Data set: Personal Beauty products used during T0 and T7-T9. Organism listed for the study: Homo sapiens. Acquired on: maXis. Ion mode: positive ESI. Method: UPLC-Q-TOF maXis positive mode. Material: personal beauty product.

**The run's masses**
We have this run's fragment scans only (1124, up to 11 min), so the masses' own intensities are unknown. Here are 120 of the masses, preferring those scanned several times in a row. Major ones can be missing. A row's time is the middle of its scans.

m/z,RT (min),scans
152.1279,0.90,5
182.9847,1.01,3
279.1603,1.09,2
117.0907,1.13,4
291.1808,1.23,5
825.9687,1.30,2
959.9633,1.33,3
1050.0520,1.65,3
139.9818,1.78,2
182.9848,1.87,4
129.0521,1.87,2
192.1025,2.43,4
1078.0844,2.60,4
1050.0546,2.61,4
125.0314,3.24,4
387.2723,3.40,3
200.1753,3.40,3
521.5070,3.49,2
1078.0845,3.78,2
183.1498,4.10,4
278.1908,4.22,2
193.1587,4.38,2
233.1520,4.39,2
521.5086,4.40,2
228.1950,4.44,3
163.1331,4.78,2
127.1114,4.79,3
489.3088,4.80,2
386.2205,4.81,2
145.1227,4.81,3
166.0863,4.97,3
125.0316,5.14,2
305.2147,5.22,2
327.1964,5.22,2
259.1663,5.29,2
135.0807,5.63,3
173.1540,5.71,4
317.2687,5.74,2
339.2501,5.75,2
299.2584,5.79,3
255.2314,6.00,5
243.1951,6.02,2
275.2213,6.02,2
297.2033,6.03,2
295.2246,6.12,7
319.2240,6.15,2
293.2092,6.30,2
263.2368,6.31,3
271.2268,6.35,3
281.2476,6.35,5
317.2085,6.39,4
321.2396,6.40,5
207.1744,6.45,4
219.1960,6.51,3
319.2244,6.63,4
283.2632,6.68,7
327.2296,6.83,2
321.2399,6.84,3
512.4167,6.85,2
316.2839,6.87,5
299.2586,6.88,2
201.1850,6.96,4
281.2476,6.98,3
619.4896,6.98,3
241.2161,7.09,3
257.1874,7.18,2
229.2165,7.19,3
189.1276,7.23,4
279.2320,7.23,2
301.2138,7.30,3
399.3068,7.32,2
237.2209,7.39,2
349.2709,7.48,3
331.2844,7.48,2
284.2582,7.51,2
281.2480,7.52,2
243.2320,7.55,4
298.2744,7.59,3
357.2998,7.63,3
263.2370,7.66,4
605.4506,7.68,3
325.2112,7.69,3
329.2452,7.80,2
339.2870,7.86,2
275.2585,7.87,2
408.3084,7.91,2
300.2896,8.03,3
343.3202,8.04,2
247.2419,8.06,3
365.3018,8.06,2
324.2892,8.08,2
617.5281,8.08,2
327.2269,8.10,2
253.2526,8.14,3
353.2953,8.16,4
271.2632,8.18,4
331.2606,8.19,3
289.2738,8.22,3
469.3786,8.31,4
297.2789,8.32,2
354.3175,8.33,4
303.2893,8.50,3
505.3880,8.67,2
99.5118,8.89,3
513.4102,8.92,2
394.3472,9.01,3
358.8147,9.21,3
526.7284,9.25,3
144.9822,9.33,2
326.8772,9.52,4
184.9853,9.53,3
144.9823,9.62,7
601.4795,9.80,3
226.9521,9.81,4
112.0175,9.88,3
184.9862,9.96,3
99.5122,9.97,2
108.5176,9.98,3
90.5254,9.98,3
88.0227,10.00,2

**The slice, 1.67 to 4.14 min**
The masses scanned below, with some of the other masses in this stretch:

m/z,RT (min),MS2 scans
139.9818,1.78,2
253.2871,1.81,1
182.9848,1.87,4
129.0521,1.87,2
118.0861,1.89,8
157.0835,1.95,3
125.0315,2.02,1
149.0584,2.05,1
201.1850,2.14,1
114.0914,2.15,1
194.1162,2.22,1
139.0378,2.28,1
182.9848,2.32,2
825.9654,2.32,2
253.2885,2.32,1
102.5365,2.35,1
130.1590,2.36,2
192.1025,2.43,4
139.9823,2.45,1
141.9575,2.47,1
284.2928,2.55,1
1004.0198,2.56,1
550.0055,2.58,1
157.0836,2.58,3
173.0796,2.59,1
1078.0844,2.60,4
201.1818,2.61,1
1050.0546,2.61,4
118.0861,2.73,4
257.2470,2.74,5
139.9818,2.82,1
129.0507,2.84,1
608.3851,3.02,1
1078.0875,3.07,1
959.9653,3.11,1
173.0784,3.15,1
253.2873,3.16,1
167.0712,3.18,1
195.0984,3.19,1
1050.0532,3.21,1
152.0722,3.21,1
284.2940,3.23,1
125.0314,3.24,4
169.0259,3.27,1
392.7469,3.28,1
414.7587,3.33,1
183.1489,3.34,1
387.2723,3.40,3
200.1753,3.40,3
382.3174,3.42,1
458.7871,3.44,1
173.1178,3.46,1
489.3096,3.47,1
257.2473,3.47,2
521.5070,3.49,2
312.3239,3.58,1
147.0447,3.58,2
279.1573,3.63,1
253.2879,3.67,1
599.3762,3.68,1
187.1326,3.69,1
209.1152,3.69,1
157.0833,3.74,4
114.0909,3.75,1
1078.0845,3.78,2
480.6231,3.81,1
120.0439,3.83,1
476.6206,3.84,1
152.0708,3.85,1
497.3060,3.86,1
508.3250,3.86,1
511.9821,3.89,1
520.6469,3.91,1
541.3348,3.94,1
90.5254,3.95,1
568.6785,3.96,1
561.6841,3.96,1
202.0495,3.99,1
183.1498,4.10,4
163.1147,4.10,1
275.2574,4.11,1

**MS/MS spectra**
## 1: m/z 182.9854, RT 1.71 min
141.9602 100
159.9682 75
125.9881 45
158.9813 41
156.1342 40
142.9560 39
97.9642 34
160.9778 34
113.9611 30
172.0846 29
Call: Likely inorganic or metal-containing ion. A better scan would help confirm this.

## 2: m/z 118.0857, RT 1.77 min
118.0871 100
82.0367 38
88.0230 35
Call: Ion formula probably C5H12NO2+. A better scan would help confirm this.

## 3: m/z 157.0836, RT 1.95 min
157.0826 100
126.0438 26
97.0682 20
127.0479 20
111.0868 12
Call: Ion formula probably C6H14NaO3+. This ion alone may not settle the call.

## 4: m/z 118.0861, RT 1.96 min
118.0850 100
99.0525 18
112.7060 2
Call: The ion is C5H12NO2+. A better scan would help confirm this.

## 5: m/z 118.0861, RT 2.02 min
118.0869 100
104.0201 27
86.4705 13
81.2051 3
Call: The ion is C5H12NO2+. A better scan would help confirm this.

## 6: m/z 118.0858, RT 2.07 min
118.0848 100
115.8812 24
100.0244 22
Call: Ion formula probably C5H12NO2+. A better scan would help confirm this.

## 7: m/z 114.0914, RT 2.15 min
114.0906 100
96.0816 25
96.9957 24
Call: Ion formula probably C6H12NO+. A better scan would help confirm this.
Fragment ions:
96.0816 C6H10N+ (H2O lost)
114.0906 C6H12NO+ precursor

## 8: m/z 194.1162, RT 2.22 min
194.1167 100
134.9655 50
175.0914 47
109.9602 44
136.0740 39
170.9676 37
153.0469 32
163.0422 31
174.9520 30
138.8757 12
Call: Ion formula probably C9H17NNaO2+. This ion alone may not settle the call. Much of the strong signal is not assigned to this ion.

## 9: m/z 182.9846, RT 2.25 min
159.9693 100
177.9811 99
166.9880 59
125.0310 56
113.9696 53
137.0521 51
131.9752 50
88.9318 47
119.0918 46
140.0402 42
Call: Likely inorganic or metal-containing ion. A better scan would help confirm this.

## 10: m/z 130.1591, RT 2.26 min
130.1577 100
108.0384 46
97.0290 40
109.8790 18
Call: Ion formula probably C8H20N+.

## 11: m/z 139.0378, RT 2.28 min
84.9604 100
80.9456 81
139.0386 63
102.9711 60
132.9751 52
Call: Ion formula probably C7H7O3+. A better scan would help confirm this. Much of the strong signal is not assigned to this ion.

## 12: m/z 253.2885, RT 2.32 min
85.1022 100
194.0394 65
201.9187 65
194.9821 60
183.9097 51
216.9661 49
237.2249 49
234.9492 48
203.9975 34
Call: Ion formula probably C18H37+. Much of the strong signal is not assigned to this ion.

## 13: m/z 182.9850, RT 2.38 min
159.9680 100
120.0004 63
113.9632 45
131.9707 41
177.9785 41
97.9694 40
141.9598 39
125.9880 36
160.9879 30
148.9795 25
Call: Likely inorganic or metal-containing ion.

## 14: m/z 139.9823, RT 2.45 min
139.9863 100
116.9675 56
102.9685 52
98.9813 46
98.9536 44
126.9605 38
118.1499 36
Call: Likely inorganic or metal-containing ion.

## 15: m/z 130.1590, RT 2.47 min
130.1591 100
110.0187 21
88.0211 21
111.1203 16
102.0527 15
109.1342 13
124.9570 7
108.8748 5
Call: Ion formula probably C8H20N+.

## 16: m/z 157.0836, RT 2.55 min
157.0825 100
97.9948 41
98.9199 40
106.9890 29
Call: Ion formula probably C6H14NaO3+. This ion alone may not settle the call. Much of the strong signal is not assigned to this ion.

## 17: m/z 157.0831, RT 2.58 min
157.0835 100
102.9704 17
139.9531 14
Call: Ion formula probably C6H14NaO3+. This ion alone may not settle the call.

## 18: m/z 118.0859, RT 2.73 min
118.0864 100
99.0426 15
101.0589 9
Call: Ion formula probably C5H12NO2+.

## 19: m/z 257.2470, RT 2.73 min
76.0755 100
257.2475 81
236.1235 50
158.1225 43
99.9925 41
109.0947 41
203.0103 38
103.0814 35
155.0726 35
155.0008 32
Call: Ion formula probably C16H33O2+. A better scan would help confirm this. Much of the strong signal is not assigned to this ion.

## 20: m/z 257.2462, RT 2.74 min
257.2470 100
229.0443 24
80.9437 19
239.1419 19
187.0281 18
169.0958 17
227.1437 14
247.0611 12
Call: Ion formula probably C16H33O2+. A better scan would help confirm this.

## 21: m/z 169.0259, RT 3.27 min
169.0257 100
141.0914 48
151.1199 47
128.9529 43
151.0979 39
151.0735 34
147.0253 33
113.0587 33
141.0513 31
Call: The ion is C9H6NaO2+. This ion alone may not settle the call. Much of the strong signal is not assigned to this ion.

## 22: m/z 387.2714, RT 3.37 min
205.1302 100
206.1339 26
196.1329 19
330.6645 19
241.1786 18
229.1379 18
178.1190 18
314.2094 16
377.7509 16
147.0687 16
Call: The ion is C20H36N4NaO2+. A better scan would help confirm this.
Fragment ions:
178.1190 C9H17NNaO+
196.1329 C11H18NO2+ (C9H18N3Na lost)
205.1302 C10H18N2NaO+ (C10H18N2O lost)
314.2094 C18H29NNaO2+ (C2H7N3 lost)

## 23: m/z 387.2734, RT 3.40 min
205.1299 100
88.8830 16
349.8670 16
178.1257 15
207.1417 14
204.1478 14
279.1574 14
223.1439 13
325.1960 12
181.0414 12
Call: The ion is C20H36N4NaO2+. A better scan would help confirm this.
Fragment ions:
205.1299 C10H18N2NaO+ (C10H18N2O lost)

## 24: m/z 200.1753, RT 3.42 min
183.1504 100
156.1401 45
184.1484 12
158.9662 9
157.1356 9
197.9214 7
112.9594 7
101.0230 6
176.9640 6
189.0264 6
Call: Ion formula probably C10H22N3O+. This ion alone may not settle the call.
Fragment ions:
183.1504 C10H19N2O+ (NH3 lost)

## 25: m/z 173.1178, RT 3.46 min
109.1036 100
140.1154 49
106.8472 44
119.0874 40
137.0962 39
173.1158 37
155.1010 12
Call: C9H17O3+; most likely C9H16O3 as [M+H]+. No structure assigned. Much of the strong signal is not assigned to this ion.

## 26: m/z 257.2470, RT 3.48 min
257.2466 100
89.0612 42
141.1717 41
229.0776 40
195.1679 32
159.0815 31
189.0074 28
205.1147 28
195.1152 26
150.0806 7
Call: Ion formula probably C16H33O2+. Much of the strong signal is not assigned to this ion.

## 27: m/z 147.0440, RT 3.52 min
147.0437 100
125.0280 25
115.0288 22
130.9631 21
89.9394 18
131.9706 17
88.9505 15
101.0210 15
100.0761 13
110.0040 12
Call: Ion formula probably C9H7O2+. A better scan would help confirm this. Much of the strong signal is not assigned to this ion.

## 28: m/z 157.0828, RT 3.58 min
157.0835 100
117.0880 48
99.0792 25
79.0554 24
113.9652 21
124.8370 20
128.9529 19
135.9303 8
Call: Ion formula probably C6H14NaO3+. This ion alone may not settle the call.

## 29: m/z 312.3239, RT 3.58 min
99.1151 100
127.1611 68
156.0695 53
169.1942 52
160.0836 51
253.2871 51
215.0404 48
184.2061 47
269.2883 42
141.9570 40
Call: Low-mass fragments fit 169.1942 C12H25+.

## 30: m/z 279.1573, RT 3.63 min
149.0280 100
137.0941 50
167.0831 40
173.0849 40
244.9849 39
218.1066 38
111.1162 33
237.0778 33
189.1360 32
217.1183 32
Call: Low-mass fragments fit 111.1162 C8H15+.

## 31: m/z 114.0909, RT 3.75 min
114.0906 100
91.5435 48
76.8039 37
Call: The ion is C6H12NO+. A better scan would help confirm this.

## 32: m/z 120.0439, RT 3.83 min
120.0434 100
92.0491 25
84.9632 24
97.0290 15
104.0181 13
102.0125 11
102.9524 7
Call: Ion formula probably C7H6NO+.

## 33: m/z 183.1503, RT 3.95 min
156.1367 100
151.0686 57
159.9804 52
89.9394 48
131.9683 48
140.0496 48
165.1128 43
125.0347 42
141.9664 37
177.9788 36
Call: The ion is C10H19N2O+. A better scan would help confirm this. Much of the strong signal is not assigned to this ion.

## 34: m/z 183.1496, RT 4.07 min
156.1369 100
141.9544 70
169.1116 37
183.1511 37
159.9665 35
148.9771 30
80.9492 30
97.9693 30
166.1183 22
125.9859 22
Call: The ion is C10H19N2O+. A better scan would help confirm this. Much of the strong signal is not assigned to this ion.

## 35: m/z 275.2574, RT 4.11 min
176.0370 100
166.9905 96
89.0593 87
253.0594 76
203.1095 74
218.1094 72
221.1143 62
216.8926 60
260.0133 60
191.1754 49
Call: Ion formula probably C16H35O3+. This ion alone may not settle the call. Much of the strong signal is not assigned to this ion.

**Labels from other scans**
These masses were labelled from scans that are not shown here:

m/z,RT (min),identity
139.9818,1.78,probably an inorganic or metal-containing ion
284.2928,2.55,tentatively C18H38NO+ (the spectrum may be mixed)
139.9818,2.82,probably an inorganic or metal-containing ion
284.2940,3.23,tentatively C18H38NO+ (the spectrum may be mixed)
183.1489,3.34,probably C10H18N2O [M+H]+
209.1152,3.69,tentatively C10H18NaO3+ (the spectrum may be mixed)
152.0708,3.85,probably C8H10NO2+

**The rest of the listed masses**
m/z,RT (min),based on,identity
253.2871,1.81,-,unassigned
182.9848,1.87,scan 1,probably an inorganic or metal-containing ion
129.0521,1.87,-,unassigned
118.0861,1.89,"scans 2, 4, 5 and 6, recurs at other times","tentatively C5H12NO2+ (perhaps background, or a peak's tail)"
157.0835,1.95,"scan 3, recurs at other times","tentatively C6H14NaO3+ (perhaps background, or a peak's tail)"
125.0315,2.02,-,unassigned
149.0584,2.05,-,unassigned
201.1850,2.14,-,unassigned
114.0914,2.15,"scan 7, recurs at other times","tentatively C6H12NO+ (perhaps background, or a peak's tail)"
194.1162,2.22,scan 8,tentatively C9H17NNaO2+ (the spectrum may be mixed)
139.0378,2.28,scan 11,tentatively C7H7O3+ (the spectrum may be mixed)
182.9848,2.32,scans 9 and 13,probably an inorganic or metal-containing ion
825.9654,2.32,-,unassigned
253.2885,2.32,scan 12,tentatively C18H37+ (the spectrum may be mixed)
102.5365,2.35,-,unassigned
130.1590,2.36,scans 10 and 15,tentatively C8H20N+
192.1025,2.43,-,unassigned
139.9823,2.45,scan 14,probably an inorganic or metal-containing ion
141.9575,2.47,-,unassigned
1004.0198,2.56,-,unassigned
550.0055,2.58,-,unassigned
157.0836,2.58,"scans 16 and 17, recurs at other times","tentatively C6H14NaO3+ (the spectrum may be mixed) (perhaps background, or a peak's tail)"
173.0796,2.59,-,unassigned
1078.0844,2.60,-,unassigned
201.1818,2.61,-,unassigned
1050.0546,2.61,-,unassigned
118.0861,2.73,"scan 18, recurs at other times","tentatively C5H12NO2+ (perhaps background, or a peak's tail)"
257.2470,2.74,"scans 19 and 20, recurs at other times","tentatively C16H33O2+ (the spectrum may be mixed) (perhaps background, or a peak's tail)"
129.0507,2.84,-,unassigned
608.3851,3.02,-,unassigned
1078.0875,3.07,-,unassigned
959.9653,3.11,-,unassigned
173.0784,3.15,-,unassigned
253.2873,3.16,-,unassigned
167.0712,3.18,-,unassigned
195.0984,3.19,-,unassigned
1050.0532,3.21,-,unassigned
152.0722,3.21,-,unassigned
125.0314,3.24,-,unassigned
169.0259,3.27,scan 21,probably C9H6NaO2+ (the spectrum may be mixed)
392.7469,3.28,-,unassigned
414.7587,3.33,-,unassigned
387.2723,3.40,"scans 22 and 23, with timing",probably [2M+Na]+ of the molecule that gives 183.1489 (C10H18N2O)
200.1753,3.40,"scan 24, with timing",probably [M+NH4]+ of the molecule that gives 183.1489 (C10H18N2O)
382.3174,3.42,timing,probably [2M+NH4]+ of the molecule that gives 183.1489 (C10H18N2O)
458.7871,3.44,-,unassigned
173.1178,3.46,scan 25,probably C9H16O3 [M+H]+ (the spectrum may be mixed)
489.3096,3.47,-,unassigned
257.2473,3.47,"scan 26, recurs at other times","tentatively C16H33O2+ (the spectrum may be mixed) (perhaps background, or a peak's tail)"
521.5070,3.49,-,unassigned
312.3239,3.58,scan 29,unassigned
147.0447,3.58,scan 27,tentatively C9H7O2+ (the spectrum may be mixed)
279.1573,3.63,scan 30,unassigned
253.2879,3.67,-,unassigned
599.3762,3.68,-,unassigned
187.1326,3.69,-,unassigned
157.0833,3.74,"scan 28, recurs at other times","tentatively C6H14NaO3+ (perhaps background, or a peak's tail)"
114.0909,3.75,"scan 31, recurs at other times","probably C6H12NO+ (perhaps background, or a peak's tail)"
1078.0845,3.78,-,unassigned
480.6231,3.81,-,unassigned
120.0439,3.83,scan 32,tentatively C7H6NO+
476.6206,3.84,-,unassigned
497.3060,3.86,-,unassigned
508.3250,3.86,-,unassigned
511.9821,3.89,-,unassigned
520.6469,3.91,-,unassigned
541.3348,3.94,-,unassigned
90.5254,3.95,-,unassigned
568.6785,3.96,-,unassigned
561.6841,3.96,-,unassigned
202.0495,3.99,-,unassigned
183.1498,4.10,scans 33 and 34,probably C10H19N2O+ (the spectrum may be mixed)
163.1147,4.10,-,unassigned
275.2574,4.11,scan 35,tentatively C16H35O3+ (the spectrum may be mixed)

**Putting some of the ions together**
- At 3.34 min, 4 masses probably come from one molecule, C10H18N2O: 183.1489 [M+H]+, 200.1753 [M+NH4]+, 387.2723 [2M+Na]+ and 382.3174 [2M+NH4]+.